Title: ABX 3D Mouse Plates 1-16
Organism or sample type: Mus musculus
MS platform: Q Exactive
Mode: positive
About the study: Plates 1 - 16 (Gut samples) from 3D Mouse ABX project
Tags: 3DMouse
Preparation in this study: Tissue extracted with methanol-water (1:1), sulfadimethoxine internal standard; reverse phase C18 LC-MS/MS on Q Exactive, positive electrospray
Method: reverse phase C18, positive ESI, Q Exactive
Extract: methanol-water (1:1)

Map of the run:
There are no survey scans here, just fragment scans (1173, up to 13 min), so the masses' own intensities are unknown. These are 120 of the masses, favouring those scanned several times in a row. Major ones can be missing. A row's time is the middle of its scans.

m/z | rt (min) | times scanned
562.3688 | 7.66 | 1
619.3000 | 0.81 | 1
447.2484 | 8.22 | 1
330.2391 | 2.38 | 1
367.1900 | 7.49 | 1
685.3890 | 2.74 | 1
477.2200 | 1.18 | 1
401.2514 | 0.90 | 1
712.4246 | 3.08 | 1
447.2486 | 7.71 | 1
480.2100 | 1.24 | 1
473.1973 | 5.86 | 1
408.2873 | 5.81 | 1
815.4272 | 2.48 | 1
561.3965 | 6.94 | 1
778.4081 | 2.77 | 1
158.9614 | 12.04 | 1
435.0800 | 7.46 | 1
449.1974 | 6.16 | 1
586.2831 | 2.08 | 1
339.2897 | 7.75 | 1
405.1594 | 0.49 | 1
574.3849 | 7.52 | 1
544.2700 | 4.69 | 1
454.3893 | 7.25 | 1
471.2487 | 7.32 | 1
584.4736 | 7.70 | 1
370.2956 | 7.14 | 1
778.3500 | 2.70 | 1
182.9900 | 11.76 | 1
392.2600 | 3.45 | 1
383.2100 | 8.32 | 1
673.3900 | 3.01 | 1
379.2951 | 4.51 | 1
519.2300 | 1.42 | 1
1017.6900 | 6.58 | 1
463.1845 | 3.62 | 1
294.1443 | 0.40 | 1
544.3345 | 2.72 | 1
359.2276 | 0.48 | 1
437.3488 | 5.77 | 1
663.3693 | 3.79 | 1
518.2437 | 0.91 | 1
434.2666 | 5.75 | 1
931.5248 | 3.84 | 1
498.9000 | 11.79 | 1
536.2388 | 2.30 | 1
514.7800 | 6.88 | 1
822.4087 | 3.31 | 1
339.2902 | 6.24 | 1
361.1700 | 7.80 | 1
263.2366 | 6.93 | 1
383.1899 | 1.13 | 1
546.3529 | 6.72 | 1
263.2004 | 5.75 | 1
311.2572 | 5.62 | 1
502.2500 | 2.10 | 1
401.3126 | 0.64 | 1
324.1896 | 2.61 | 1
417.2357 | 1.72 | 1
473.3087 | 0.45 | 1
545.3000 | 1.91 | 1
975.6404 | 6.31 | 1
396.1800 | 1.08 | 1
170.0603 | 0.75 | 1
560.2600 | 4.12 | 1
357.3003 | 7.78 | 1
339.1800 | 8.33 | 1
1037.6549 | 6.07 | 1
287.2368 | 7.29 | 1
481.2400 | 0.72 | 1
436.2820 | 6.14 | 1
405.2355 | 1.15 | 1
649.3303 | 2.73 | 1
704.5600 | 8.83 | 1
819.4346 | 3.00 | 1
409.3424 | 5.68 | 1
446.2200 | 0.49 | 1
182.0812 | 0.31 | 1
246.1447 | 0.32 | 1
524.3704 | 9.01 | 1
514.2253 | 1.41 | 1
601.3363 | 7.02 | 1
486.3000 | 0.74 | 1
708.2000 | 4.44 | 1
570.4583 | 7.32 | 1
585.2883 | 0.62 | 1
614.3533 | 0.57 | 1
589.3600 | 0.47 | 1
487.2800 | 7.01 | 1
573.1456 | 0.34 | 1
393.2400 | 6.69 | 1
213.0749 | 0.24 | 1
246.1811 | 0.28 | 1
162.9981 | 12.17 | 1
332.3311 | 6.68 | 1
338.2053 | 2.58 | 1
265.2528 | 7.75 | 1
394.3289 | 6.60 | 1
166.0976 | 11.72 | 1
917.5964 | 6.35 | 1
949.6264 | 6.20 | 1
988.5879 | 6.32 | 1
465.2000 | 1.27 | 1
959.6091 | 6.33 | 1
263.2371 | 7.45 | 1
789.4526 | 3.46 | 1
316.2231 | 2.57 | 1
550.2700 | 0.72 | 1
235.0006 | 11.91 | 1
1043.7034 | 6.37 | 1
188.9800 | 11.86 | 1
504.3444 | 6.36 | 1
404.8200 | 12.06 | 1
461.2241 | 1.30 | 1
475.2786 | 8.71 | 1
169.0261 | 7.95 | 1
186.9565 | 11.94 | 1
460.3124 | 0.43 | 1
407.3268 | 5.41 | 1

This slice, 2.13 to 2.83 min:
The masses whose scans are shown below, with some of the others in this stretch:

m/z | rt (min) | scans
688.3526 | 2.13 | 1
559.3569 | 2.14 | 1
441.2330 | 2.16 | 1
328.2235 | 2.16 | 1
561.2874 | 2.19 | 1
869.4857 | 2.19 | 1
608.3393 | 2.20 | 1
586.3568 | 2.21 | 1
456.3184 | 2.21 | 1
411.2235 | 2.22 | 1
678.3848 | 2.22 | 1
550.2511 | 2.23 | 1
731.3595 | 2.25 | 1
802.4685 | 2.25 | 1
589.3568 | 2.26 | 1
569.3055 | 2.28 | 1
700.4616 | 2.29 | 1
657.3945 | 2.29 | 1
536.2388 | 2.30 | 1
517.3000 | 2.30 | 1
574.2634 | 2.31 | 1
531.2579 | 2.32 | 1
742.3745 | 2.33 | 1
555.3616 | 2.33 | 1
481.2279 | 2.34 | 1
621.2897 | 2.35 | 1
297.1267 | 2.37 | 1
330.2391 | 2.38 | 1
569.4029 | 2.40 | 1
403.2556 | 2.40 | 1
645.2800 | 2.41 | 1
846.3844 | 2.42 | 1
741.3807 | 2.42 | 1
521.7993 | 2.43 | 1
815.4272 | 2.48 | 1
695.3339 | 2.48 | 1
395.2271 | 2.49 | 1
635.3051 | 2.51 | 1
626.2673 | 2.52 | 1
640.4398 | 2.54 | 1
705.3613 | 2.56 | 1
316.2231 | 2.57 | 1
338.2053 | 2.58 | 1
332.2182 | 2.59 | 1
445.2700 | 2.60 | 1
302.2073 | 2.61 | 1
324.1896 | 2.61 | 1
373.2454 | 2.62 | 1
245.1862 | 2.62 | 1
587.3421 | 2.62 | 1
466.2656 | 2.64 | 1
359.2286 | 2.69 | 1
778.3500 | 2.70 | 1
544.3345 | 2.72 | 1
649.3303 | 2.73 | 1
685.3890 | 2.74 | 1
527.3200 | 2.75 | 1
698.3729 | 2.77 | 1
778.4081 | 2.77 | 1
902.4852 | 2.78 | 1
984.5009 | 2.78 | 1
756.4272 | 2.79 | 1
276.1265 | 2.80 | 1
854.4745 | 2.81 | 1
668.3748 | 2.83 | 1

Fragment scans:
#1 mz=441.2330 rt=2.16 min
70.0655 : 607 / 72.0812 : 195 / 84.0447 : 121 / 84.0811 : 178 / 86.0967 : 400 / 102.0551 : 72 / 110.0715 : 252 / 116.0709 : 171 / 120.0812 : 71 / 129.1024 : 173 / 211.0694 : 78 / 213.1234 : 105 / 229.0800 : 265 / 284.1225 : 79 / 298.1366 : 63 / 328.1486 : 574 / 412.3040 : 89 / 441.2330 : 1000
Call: Ion formula probably C18H34N4NaO7+. Estimated probability 0.51.
Peaks:
  70.0655 C4H8N+
  72.0812 C4H10N+
  84.0447 C4H6NO+
  84.0811 C5H10N+
  86.0967 C5H12N+
  102.0551 C4H8NO2+
  110.0715 C5H8N3+
  116.0709 C5H10NO2+
  120.0812 C8H10N+
  211.0694 C7H12N2NaO4+
  213.1234 C10H17N2O3+
  229.0800 C7H14N2NaO5+
  284.1225 C10H19N3NaO5+
  298.1366 C11H21N3NaO5+
  328.1486 C12H23N3NaO6+
  441.2330 precursor

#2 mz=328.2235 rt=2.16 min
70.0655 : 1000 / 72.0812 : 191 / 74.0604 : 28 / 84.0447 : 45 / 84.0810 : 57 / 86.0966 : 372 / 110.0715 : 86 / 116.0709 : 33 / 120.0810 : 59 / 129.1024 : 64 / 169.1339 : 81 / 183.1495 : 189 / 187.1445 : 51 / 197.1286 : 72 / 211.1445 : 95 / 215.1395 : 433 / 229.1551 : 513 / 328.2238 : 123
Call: Tentatively Diprotin B, CC(C)CC(NC(=O)C1CCCN1C(=O)C(N)C(C)C)C(=O)O or a related isomer (C16H29N3O4, [M+H]+). Estimated probability 0.52. Likely class: Carboxylic acids and derivatives.
Peaks:
  70.0655 C4H8N+
  72.0812 C4H10N+
  84.0447 C4H6NO+
  84.0810 C5H10N+
  86.0966 C5H12N+
  110.0715 C5H8N3+
  120.0810 C8H10N+
  169.1339 C9H17N2O+
  183.1495 C10H19N2O+
  187.1445 C9H19N2O2+
  197.1286 C10H17N2O2+
  211.1445 C11H19N2O2+
  215.1395 C10H19N2O3+
  229.1551 C11H21N2O3+ loss of C5H9NO
  328.2238 precursor
Chance of each structure for C16H29N3O4 [M+H]+:
  Diprotin B, CC(C)CC(NC(=O)C1CCCN1C(=O)C(N)C(C)C)C(=O)O (0.30)
  CCC(C)C(NC(=O)C1CCCN1C(=O)C(N)C(C)C)C(=O)O (0.11)
  something else (0.59)

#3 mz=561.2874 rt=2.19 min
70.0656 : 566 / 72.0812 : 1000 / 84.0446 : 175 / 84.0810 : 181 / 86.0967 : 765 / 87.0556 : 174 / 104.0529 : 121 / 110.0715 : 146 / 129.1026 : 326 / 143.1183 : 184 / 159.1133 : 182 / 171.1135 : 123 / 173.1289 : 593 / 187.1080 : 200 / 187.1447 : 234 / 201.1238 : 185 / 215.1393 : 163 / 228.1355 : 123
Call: Ion formula probably C23H41N6O10+. This ion alone may not settle the call. Estimated probability 0.71.
Peaks:
  70.0656 C4H8N+
  72.0812 C4H10N+
  84.0446 C4H6NO+
  84.0810 C5H10N+
  86.0967 C5H12N+
  87.0556 C3H7N2O+
  110.0715 C5H8N3+
  143.1183 C7H15N2O+
  159.1133 C7H15N2O2+
  171.1135 C8H15N2O2+
  173.1289 C8H17N2O2+
  187.1080 C8H15N2O3+
  187.1447 C9H19N2O2+
  201.1238 C9H17N2O3+
  215.1393 C10H19N2O3+

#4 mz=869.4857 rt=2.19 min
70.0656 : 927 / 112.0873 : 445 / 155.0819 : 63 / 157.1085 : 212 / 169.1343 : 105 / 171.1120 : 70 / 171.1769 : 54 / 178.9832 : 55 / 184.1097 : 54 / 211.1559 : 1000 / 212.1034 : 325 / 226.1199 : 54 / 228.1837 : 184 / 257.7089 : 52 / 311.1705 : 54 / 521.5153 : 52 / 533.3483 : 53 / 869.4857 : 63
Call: Low-mass fragments fit 169.1343 C9H17N2O+, 157.1085 C6H13N4O+, 155.0819 C7H11N2O2+, 70.0656 C4H8N+. Possible markers: 70.0656 (proline immonium).

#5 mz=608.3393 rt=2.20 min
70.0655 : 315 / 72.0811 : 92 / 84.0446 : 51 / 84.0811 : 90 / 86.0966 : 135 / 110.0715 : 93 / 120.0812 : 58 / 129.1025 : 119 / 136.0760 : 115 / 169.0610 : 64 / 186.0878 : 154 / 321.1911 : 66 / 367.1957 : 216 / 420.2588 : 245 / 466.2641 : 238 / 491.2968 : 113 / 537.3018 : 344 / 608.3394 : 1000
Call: Ion formula probably C26H47N7NaO8+. Estimated probability 0.71.
Peaks:
  70.0655 C4H8N+
  72.0811 C4H10N+
  84.0446 C4H6NO+
  84.0811 C5H10N+
  86.0966 C5H12N+
  110.0715 C5H8N3+
  120.0812 C8H10N+
  136.0760 C8H10NO+
  169.0610 C7H9N2O3+
  186.0878 C7H12N3O3+
  367.1957 C15H28N4NaO5+
  608.3394 precursor

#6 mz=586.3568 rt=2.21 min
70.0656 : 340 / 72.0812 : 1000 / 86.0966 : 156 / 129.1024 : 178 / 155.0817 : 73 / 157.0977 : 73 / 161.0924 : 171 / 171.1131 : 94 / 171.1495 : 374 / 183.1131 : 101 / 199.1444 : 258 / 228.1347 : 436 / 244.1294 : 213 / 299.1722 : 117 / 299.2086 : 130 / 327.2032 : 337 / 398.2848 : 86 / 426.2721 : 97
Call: Ion C26H48N7O8+, likely [M+H]+ of C26H47N7O8; structure open. Estimated probability 0.71.
Peaks:
  70.0656 C4H8N+
  72.0812 C4H10N+
  86.0966 C5H12N+
  155.0817 C7H11N2O2+
  157.0977 C7H13N2O2+
  161.0924 C6H13N2O3+
  171.1131 C8H15N2O2+
  171.1495 C9H19N2O+
  183.1131 C9H15N2O2+
  199.1444 C10H19N2O2+
  228.1347 C10H18N3O3+
  244.1294 C10H18N3O4+
  299.1722 C13H23N4O4+
  299.2086 C14H27N4O3+
  327.2032 C15H27N4O4+
  426.2721 C20H36N5O5+

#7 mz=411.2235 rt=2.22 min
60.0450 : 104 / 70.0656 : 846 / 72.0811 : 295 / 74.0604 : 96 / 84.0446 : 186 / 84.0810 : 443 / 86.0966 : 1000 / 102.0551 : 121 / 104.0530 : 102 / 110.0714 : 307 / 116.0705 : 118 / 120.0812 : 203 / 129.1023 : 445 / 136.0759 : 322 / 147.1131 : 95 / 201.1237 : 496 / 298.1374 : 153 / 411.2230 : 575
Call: Ion formula probably C19H31N4O6+. May be an in-source fragment. Estimated probability 0.90.
Peaks:
  60.0450 C2H6NO+
  70.0656 C4H8N+
  72.0811 C4H10N+
  74.0604 C3H8NO+
  84.0446 C4H6NO+
  84.0810 C5H10N+
  86.0966 C5H12N+
  102.0551 C4H8NO2+
  110.0714 C5H8N3+
  116.0705 C5H10NO2+
  120.0812 C8H10N+
  136.0759 C8H10NO+
  147.1131 C6H15N2O2+
  201.1237 C9H17N2O3+
  411.2230 precursor

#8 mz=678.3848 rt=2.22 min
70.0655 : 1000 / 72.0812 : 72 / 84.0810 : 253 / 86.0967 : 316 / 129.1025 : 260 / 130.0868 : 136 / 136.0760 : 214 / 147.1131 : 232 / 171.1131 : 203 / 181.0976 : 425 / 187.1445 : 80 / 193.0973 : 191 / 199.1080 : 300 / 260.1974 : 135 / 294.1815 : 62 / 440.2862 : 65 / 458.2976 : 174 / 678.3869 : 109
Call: Low-mass fragments fit 171.1131 C8H15N2O2+, 147.1131 C6H15N2O2+, 136.0760 C8H10NO+, 130.0868 C6H12NO2+, 86.0967 C5H12N+, 84.0810 C5H10N+, 72.0812 C4H10N+, 70.0655 C4H8N+. Possible markers: 136.0760 (tyrosine immonium), 86.0967 (leucine or isoleucine immonium), 84.0810 (lysine or pipecolate immonium).

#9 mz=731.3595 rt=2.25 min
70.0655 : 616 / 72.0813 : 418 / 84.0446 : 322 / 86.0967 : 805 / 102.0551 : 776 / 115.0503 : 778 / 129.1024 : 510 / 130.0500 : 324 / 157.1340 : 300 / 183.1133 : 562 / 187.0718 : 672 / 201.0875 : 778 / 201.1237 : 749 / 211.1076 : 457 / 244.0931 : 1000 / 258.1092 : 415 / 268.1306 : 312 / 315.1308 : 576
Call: Ion C30H51N8O13+, likely [M+H]+ of C30H50N8O13; structure open. Estimated probability 0.84.
Peaks:
  70.0655 C4H8N+
  72.0813 C4H10N+
  84.0446 C4H6NO+
  86.0967 C5H12N+
  102.0551 C4H8NO2+
  115.0503 C4H7N2O2+
  130.0500 C5H8NO3+
  157.1340 C8H17N2O+
  183.1133 C9H15N2O2+
  187.0718 C7H11N2O4+
  201.0875 C8H13N2O4+
  201.1237 C9H17N2O3+
  211.1076 C10H15N2O3+
  244.0931 C9H14N3O5+

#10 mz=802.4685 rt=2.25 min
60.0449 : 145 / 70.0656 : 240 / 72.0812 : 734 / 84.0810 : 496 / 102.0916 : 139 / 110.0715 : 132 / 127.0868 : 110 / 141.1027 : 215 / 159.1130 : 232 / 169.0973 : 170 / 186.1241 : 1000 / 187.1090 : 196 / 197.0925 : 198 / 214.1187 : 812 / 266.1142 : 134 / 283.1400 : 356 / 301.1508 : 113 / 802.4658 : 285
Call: Low-mass fragments fit 169.0973 C8H13N2O2+, 159.1130 C7H15N2O2+, 141.1027 C7H13N2O+, 127.0868 C6H11N2O+, 110.0715 C5H8N3+, 102.0916 C5H12NO+, 84.0810 C5H10N+, 72.0812 C4H10N+, 70.0656 C4H8N+, 60.0449 C2H6NO+. Possible markers: 84.0810 (lysine or pipecolate immonium), 70.0656 (proline immonium).

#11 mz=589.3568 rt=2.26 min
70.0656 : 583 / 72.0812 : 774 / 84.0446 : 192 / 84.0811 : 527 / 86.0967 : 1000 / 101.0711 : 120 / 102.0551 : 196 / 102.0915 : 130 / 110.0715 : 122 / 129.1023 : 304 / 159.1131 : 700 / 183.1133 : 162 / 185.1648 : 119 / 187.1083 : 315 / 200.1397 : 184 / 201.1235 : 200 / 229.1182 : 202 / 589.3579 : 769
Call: Low-mass fragments fit 159.1131 C7H15N2O2+, 110.0715 C5H8N3+, 102.0915 C5H12NO+, 102.0551 C4H8NO2+, 101.0711 C4H9N2O+, 86.0967 C5H12N+, 84.0811 C5H10N+, 84.0446 C4H6NO+, 72.0812 C4H10N+, 70.0656 C4H8N+. Possible markers: 86.0967 (leucine or isoleucine immonium), 84.0811 (lysine or pipecolate immonium), 84.0446 (glutamate or glutamine fragment).

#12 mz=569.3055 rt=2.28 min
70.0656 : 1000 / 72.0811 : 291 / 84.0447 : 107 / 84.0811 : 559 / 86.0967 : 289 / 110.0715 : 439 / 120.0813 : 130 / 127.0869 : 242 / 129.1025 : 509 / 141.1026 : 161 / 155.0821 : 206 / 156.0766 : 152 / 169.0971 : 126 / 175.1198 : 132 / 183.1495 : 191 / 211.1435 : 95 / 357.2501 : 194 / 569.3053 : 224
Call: Ion C24H41N8O8+, likely [M+H]+ of C24H40N8O8; structure open. This scan alone may not settle the call. Estimated probability 0.86.
Peaks:
  70.0656 C4H8N+
  72.0811 C4H10N+
  84.0447 C4H6NO+
  84.0811 C5H10N+
  86.0967 C5H12N+
  110.0715 C5H8N3+
  120.0813 C8H10N+
  127.0869 C6H11N2O+
  141.1026 C7H13N2O+
  155.0821 C7H11N2O2+
  156.0766 C6H10N3O2+
  169.0971 C8H13N2O2+
  175.1198 C6H15N4O2+
  183.1495 C10H19N2O+
  211.1435 C11H19N2O2+
  569.3053 precursor
Chance of each structure for C24H40N8O8 [M+H]+:
  CC(N)C(=O)N1CCCC1C(=O)N1CCCC1C(=O)NC(CCC(=O)O)C(=O)NC(CCCNC(=N)N)C(=O)O (in silico) (0.14)
  something else (0.86)

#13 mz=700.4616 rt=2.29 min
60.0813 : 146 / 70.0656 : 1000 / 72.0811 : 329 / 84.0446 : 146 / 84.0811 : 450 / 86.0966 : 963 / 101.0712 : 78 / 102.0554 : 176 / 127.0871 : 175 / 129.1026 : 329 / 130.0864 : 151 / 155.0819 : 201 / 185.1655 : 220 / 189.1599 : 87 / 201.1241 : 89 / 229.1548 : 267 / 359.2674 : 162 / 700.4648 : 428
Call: Low-mass fragments fit 155.0819 C7H11N2O2+, 130.0864 C6H12NO2+, 127.0871 C6H11N2O+, 102.0554 C4H8NO2+, 101.0712 C4H9N2O+, 86.0966 C5H12N+, 84.0811 C5H10N+, 84.0446 C4H6NO+, 72.0811 C4H10N+, 70.0656 C4H8N+, 60.0813 C3H10N+. Possible markers: 86.0966 (leucine or isoleucine immonium), 84.0811 (lysine or pipecolate immonium), 70.0656 (proline immonium).

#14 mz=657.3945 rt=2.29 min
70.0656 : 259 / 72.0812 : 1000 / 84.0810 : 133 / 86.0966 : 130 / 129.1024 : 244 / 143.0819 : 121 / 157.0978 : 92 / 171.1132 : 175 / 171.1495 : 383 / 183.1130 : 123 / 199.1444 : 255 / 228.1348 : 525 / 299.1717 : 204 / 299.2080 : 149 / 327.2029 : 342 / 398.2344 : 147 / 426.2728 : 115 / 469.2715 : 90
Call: Low-mass fragments fit 171.1495 C9H19N2O+, 171.1132 C8H15N2O2+, 157.0978 C7H13N2O2+, 143.0819 C6H11N2O2+, 86.0966 C5H12N+, 84.0810 C5H10N+, 72.0812 C4H10N+, 70.0656 C4H8N+. Possible markers: 70.0656 (proline immonium).

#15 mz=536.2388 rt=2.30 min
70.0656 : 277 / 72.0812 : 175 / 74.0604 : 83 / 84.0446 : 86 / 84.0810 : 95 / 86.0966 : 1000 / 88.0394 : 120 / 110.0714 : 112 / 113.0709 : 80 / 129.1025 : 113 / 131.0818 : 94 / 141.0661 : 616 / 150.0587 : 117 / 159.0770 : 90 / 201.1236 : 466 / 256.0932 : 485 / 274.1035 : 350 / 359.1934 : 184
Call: Ion C21H38N5O9S+, likely [M+H]+ of C21H37N5O9S; structure open. Estimated probability 0.82.
Peaks:
  70.0656 C4H8N+
  72.0812 C4H10N+
  74.0604 C3H8NO+
  84.0446 C4H6NO+
  84.0810 C5H10N+
  86.0966 C5H12N+
  88.0394 C3H6NO2+
  110.0714 C5H8N3+
  113.0709 C5H9N2O+
  131.0818 C5H11N2O2+
  141.0661 C6H9N2O2+
  150.0587 C5H12NO2S+
  159.0770 C6H11N2O3+
  201.1236 C9H17N2O3+
  256.0932 C10H14N3O5+
  274.1035 C10H16N3O6+
  359.1934 C15H27N4O6+
Chance of each structure for C21H37N5O9S [M+H]+:
  CCC(C)C(NC(=O)C(CC(=O)O)NC(=O)C(NC(=O)CN)C(C)O)C(=O)NC(CCSC)C(=O)O (in silico) (0.16)
  something else (0.84)

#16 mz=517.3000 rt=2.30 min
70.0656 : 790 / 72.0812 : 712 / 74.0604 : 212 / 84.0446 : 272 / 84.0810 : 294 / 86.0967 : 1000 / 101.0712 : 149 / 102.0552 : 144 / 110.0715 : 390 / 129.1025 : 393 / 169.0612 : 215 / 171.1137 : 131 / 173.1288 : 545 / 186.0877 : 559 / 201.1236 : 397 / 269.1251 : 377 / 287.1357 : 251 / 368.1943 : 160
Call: Ion C22H41N6O8+, likely [M+H]+ of C22H40N6O8; structure open. This scan alone may not settle the call. Estimated probability 0.85.
Peaks:
  70.0656 C4H8N+
  72.0812 C4H10N+
  74.0604 C3H8NO+
  84.0446 C4H6NO+
  84.0810 C5H10N+
  86.0967 C5H12N+
  101.0712 C4H9N2O+
  102.0552 C4H8NO2+
  110.0715 C5H8N3+
  169.0612 C7H9N2O3+
  171.1137 C8H15N2O2+
  173.1288 C8H17N2O2+
  186.0877 C7H12N3O3+
  201.1236 C9H17N2O3+
  269.1251 C11H17N4O4+
  287.1357 C11H19N4O5+
  368.1943 C16H26N5O5+

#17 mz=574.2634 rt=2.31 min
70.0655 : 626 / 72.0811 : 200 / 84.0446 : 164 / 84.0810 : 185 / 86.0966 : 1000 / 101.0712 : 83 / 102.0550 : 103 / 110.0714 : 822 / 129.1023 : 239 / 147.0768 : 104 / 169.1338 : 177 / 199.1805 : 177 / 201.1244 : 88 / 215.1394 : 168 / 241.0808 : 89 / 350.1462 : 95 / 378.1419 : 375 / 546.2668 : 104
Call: Low-mass fragments fit 169.1338 C9H17N2O+, 147.0768 C5H11N2O3+, 110.0714 C5H8N3+, 102.0550 C4H8NO2+, 101.0712 C4H9N2O+, 86.0966 C5H12N+, 84.0810 C5H10N+, 84.0446 C4H6NO+, 72.0811 C4H10N+, 70.0655 C4H8N+. Possible markers: 110.0714 (histidine immonium), 86.0966 (leucine or isoleucine immonium), 84.0810 (lysine or pipecolate immonium).

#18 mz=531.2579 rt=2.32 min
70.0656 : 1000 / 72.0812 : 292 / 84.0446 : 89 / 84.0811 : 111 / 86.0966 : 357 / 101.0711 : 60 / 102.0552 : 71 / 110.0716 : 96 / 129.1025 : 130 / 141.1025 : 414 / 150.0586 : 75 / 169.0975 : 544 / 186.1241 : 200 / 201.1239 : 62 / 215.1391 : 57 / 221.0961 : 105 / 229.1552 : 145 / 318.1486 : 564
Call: Ion formula probably C22H39N6O7S+. Estimated probability 0.70.
Peaks:
  70.0656 C4H8N+
  72.0812 C4H10N+
  84.0446 C4H6NO+
  84.0811 C5H10N+
  86.0966 C5H12N+
  101.0711 C4H9N2O+
  102.0552 C4H8NO2+
  110.0716 C5H8N3+
  141.1025 C7H13N2O+
  150.0586 C5H12NO2S+
  169.0975 C8H13N2O2+
  186.1241 C8H16N3O2+
  201.1239 C9H17N2O3+
  215.1391 C10H19N2O3+
  229.1552 C11H21N2O3+
Chance of each structure for C22H38N6O7S [M+H]+:
  CSCCC(NC(=O)C(C)NC(=O)C1CCCN1C(=O)C(NC(=O)C(N)CC(N)=O)C(C)C)C(=O)O (in silico) (0.17)
  something else (0.83)

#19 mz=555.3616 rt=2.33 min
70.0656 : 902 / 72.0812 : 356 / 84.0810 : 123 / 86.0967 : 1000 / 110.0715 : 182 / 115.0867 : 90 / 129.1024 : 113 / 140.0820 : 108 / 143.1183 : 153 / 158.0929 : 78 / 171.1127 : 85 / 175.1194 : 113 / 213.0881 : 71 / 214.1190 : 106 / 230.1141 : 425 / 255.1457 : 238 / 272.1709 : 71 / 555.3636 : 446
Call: Ion formula probably C25H47N8O6+. Estimated probability 0.68.
Peaks:
  70.0656 C4H8N+
  72.0812 C4H10N+
  84.0810 C5H10N+
  86.0967 C5H12N+
  110.0715 C5H8N3+
  115.0867 C5H11N2O+
  140.0820 C6H10N3O+
  143.1183 C7H15N2O+
  158.0929 C6H12N3O2+
  171.1127 C8H15N2O2+
  175.1194 C6H15N4O2+
  214.1190 C9H16N3O3+
  230.1141 C9H16N3O4+
  255.1457 C11H19N4O3+
  555.3636 precursor

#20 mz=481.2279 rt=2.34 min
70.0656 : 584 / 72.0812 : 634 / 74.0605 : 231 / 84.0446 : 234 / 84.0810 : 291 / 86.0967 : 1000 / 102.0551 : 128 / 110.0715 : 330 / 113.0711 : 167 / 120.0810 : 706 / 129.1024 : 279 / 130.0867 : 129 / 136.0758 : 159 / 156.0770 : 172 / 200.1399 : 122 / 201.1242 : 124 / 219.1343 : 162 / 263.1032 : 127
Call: Ion formula probably C22H33N4O8+. This scan alone may not settle the call. Estimated probability 0.84.
Peaks:
  70.0656 C4H8N+
  72.0812 C4H10N+
  74.0605 C3H8NO+
  84.0446 C4H6NO+
  84.0810 C5H10N+
  86.0967 C5H12N+
  102.0551 C4H8NO2+
  110.0715 C5H8N3+
  113.0711 C5H9N2O+
  120.0810 C8H10N+
  130.0867 C6H12NO2+
  136.0758 C8H10NO+
  156.0770 C6H10N3O2+
  200.1399 C9H18N3O2+
  201.1242 C9H17N2O3+
  219.1343 C9H19N2O4+
  263.1032 C13H15N2O4+

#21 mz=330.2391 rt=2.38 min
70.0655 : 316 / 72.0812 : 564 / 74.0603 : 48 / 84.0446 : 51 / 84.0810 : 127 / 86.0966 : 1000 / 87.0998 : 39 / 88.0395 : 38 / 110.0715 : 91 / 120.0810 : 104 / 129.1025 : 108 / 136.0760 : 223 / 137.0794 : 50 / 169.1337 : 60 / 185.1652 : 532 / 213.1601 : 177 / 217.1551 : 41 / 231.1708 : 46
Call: Ion C16H32N3O4+, likely [M+H]+ of C16H31N3O4; structure open. Estimated probability 0.97.
Peaks:
  70.0655 C4H8N+
  72.0812 C4H10N+
  74.0603 C3H8NO+
  84.0446 C4H6NO+
  84.0810 C5H10N+
  86.0966 C5H12N+
  110.0715 C5H8N3+
  120.0810 C8H10N+
  136.0760 C8H10NO+
  169.1337 C9H17N2O+
  185.1652 C10H21N2O+
  213.1601 C11H21N2O2+
  217.1551 C10H21N2O3+
  231.1708 C11H23N2O3+ loss of C5H9NO
Chance of each structure for C16H31N3O4 [M+H]+:
  Leu-Val-Val, CC(C)CC(N)C(=O)NC(C(=O)NC(C(=O)O)C(C)C)C(C)C (0.11)
  Ile-Val-Val, CCC(C)C(N)C(=O)NC(C(=O)NC(C(=O)O)C(C)C)C(C)C (0.05)
  Val-Ile-Val, CCC(C)C(NC(=O)C(N)C(C)C)C(=O)NC(C(=O)O)C(C)C (0.05)
  Val-Leu-Val, CC(C)CC(NC(=O)C(N)C(C)C)C(=O)NC(C(=O)O)C(C)C (0.03)
  something else (0.76)

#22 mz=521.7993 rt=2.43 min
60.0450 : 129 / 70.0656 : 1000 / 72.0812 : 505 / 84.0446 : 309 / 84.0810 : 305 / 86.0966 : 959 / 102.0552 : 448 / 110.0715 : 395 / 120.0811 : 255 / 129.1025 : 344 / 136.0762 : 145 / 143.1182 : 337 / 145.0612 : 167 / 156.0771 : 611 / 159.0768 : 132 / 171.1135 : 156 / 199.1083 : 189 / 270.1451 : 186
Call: Low-mass fragments fit 159.0768 C6H11N2O3+, 156.0771 C6H10N3O2+, 145.0612 C5H9N2O3+, 143.1182 C7H15N2O+, 136.0762 C8H10NO+, 120.0811 C8H10N+, 110.0715 C5H8N3+, 102.0552 C4H8NO2+, 86.0966 C5H12N+, 84.0810 C5H10N+, 84.0446 C4H6NO+, 72.0812 C4H10N+, 70.0656 C4H8N+, 60.0450 C2H6NO+. Possible markers: 120.0811 (phenylalanine immonium), 110.0715 (histidine immonium), 86.0966 (leucine or isoleucine immonium).

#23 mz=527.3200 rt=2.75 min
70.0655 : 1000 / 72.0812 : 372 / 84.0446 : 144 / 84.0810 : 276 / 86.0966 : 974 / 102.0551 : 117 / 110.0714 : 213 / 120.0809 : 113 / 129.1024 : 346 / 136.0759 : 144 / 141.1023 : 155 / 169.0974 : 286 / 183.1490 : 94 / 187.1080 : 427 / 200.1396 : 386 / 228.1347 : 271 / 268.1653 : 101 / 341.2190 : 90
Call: Ion C24H43N6O7+, likely [M+H]+ of C24H42N6O7; structure open. Estimated probability 0.77.
Peaks:
  70.0655 C4H8N+
  72.0812 C4H10N+
  84.0446 C4H6NO+
  84.0810 C5H10N+
  86.0966 C5H12N+
  102.0551 C4H8NO2+
  110.0714 C5H8N3+
  120.0809 C8H10N+
  136.0759 C8H10NO+
  141.1023 C7H13N2O+
  169.0974 C8H13N2O2+
  183.1490 C10H19N2O+
  187.1080 C8H15N2O3+
  200.1396 C9H18N3O2+
  228.1347 C10H18N3O3+
  268.1653 C13H22N3O3+
  341.2190 C16H29N4O4+

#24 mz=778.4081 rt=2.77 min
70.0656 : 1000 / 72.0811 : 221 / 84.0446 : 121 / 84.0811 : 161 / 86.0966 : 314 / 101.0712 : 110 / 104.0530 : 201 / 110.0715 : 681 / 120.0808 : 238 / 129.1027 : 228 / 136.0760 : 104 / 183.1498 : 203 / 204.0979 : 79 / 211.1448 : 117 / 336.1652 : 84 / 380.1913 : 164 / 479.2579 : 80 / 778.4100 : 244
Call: Ion formula probably C35H56N9O11+. This ion alone may not settle the call. Estimated probability 0.58.
Peaks:
  70.0656 C4H8N+
  72.0811 C4H10N+
  84.0446 C4H6NO+
  84.0811 C5H10N+
  86.0966 C5H12N+
  101.0712 C4H9N2O+
  110.0715 C5H8N3+
  120.0808 C8H10N+
  136.0760 C8H10NO+
  183.1498 C10H19N2O+
  204.0979 C7H14N3O4+
  211.1448 C11H19N2O2+
  336.1652 C14H26NO8+
  380.1913 C16H30NO9+
  778.4100 precursor

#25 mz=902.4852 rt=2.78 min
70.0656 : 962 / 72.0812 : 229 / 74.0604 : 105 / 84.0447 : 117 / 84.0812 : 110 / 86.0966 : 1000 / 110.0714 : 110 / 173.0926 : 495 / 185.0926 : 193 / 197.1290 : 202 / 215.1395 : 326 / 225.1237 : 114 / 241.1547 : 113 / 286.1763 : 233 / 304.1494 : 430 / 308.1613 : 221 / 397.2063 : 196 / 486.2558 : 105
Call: Ion formula probably C39H68N9O15+. Estimated probability 0.66.
Peaks:
  70.0656 C4H8N+
  72.0812 C4H10N+
  74.0604 C3H8NO+
  84.0447 C4H6NO+
  84.0812 C5H10N+
  86.0966 C5H12N+
  110.0714 C5H8N3+
  173.0926 C7H13N2O3+
  185.0926 C8H13N2O3+
  197.1290 C10H17N2O2+
  215.1395 C10H19N2O3+
  225.1237 C11H17N2O3+
  241.1547 C12H21N2O3+
  286.1763 C13H24N3O4+

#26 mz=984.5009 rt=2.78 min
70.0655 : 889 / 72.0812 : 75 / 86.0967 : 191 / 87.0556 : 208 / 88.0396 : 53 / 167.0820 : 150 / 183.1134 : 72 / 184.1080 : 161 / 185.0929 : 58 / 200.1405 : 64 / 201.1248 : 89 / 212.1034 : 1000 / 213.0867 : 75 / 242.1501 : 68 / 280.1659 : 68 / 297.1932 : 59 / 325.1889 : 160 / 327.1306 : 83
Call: Low-mass fragments fit 167.0820 C8H11N2O2+, 88.0396 C3H6NO2+, 87.0556 C3H7N2O+, 86.0967 C5H12N+, 72.0812 C4H10N+, 70.0655 C4H8N+. Possible markers: 86.0967 (leucine or isoleucine immonium), 70.0655 (proline immonium).

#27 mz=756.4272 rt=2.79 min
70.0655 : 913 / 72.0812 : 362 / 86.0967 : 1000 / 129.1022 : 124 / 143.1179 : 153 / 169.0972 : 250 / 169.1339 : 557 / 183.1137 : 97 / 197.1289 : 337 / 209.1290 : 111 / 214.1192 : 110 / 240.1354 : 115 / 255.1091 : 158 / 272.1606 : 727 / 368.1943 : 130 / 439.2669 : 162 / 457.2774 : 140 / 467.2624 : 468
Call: Low-mass fragments fit 169.1339 C9H17N2O+, 169.0972 C8H13N2O2+, 143.1179 C7H15N2O+, 86.0967 C5H12N+, 72.0812 C4H10N+, 70.0655 C4H8N+. Possible markers: 86.0967 (leucine or isoleucine immonium), 70.0655 (proline immonium).

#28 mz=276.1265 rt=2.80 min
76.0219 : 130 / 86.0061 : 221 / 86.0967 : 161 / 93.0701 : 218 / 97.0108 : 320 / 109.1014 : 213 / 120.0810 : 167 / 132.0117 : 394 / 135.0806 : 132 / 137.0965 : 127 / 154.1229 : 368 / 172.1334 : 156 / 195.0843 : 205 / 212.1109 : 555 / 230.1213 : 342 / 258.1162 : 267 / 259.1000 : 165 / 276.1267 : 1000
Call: Tentatively 2-(7-carboxyheptyl)-1,3-thiazolidine-4-carboxylic acid, O=C(O)CCCCCCCC1NC(C(=O)O)CS1 (C12H21NO4S, [M+H]+). Estimated probability 0.68.
Peaks:
  76.0219 C2H6NS+
  86.0061 C3H4NS+
  86.0967 C5H12N+
  93.0701 C7H9+
  97.0108 C5H5S+
  109.1014 C8H13+
  120.0810 C8H10N+
  132.0117 C4H6NO2S+
  135.0806 C9H11O+
  137.0965 C9H13O+
  154.1229 C9H16NO+
  172.1334 C9H18NO2+
  195.0843 C11H15OS+
  212.1109 C11H18NOS+ loss of CH2O2 + H2O
  230.1213 C11H20NO2S+ loss of CH2O2
  258.1162 C12H20NO3S+ loss of H2O
  259.1000 C12H19O4S+ loss of NH3
  276.1267 precursor
Chance of each structure for C12H21NO4S [M+H]+:
  2-(7-carboxyheptyl)-1,3-thiazolidine-4-carboxylic acid, O=C(O)CCCCCCCC1NC(C(=O)O)CS1 (0.68)
  something else (0.32)

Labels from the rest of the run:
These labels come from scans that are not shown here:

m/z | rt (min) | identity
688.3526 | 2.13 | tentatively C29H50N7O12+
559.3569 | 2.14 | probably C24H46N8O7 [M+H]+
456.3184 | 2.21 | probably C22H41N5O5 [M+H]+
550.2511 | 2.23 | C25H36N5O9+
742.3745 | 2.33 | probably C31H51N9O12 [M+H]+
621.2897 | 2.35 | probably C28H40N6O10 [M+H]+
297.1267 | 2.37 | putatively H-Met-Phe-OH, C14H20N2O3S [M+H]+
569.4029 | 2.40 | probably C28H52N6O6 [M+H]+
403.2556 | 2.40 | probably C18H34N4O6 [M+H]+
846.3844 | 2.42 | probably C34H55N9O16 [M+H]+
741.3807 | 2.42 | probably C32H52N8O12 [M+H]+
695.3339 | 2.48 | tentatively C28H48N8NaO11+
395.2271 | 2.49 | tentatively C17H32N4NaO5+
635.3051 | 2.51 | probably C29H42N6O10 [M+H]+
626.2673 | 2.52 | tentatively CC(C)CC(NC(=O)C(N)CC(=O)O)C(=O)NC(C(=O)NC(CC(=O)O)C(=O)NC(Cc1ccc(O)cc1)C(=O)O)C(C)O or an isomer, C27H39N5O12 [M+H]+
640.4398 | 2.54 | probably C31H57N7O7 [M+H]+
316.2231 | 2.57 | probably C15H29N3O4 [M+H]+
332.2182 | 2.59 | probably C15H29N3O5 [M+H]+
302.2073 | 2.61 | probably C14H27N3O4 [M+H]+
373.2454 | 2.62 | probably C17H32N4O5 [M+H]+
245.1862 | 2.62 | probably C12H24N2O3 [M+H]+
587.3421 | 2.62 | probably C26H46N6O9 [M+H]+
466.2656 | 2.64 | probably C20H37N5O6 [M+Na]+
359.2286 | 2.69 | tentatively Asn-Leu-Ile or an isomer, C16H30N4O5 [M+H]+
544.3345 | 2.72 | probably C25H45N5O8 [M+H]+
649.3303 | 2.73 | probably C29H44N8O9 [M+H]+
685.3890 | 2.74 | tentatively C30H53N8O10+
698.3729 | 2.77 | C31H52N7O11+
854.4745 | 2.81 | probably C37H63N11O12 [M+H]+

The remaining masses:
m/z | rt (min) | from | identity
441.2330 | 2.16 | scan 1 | tentatively C18H34N4NaO7+
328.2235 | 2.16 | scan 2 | tentatively Diprotin B or an isomer, C16H29N3O4 [M+H]+
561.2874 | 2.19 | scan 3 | tentatively C23H41N6O10+
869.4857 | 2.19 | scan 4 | unknown
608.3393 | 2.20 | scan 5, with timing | probably [M+Na]+ of the molecule that gives 586.3568 (C26H47N7O8)
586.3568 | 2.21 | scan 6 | probably C26H47N7O8 [M+H]+
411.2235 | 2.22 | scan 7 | tentatively C19H31N4O6+
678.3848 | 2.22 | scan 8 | unknown
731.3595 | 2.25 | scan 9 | probably C30H50N8O13 [M+H]+
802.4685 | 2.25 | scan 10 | unknown
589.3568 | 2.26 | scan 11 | unknown
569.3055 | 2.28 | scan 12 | probably C24H40N8O8 [M+H]+
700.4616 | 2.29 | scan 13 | unknown
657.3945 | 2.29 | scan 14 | unknown
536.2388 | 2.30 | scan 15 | probably C21H37N5O9S [M+H]+
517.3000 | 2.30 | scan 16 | probably C22H40N6O8 [M+H]+
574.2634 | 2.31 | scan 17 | unknown
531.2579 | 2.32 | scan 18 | tentatively C22H39N6O7S+
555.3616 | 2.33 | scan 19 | tentatively C25H47N8O6+
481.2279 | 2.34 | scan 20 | tentatively C22H33N4O8+
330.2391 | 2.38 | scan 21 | probably C16H31N3O4 [M+H]+
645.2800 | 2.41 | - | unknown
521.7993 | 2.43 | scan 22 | unknown
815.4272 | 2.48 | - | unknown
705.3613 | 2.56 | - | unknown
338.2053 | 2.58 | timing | probably [M+Na]+ of the molecule that gives 316.2231 (C15H29N3O4)
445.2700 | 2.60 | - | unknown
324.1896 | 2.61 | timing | probably [M+Na]+ of the molecule that gives 302.2073 (C14H27N3O4)
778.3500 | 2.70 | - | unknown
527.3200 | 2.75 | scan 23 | probably C24H42N6O7 [M+H]+
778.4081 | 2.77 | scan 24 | tentatively C35H56N9O11+
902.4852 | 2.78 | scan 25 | tentatively C39H68N9O15+
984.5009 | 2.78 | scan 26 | unknown
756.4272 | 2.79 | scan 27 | unknown
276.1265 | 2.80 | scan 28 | tentatively 2-(7-carboxyheptyl)-1,3-thiazolidine-4-carboxylic acid, C12H21NO4S [M+H]+
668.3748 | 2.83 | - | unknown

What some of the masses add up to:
- At 2.21 min, 2 masses probably come from one molecule, C26H47N7O8: 586.3568 [M+H]+ and 608.3393 [M+Na]+.
- At 2.57 min, 2 masses probably come from one molecule, C15H29N3O4: 316.2231 [M+H]+ and 338.2053 [M+Na]+.
- At 2.61 min, 2 masses probably come from one molecule, C14H27N3O4: 302.2073 [M+H]+ and 324.1896 [M+Na]+.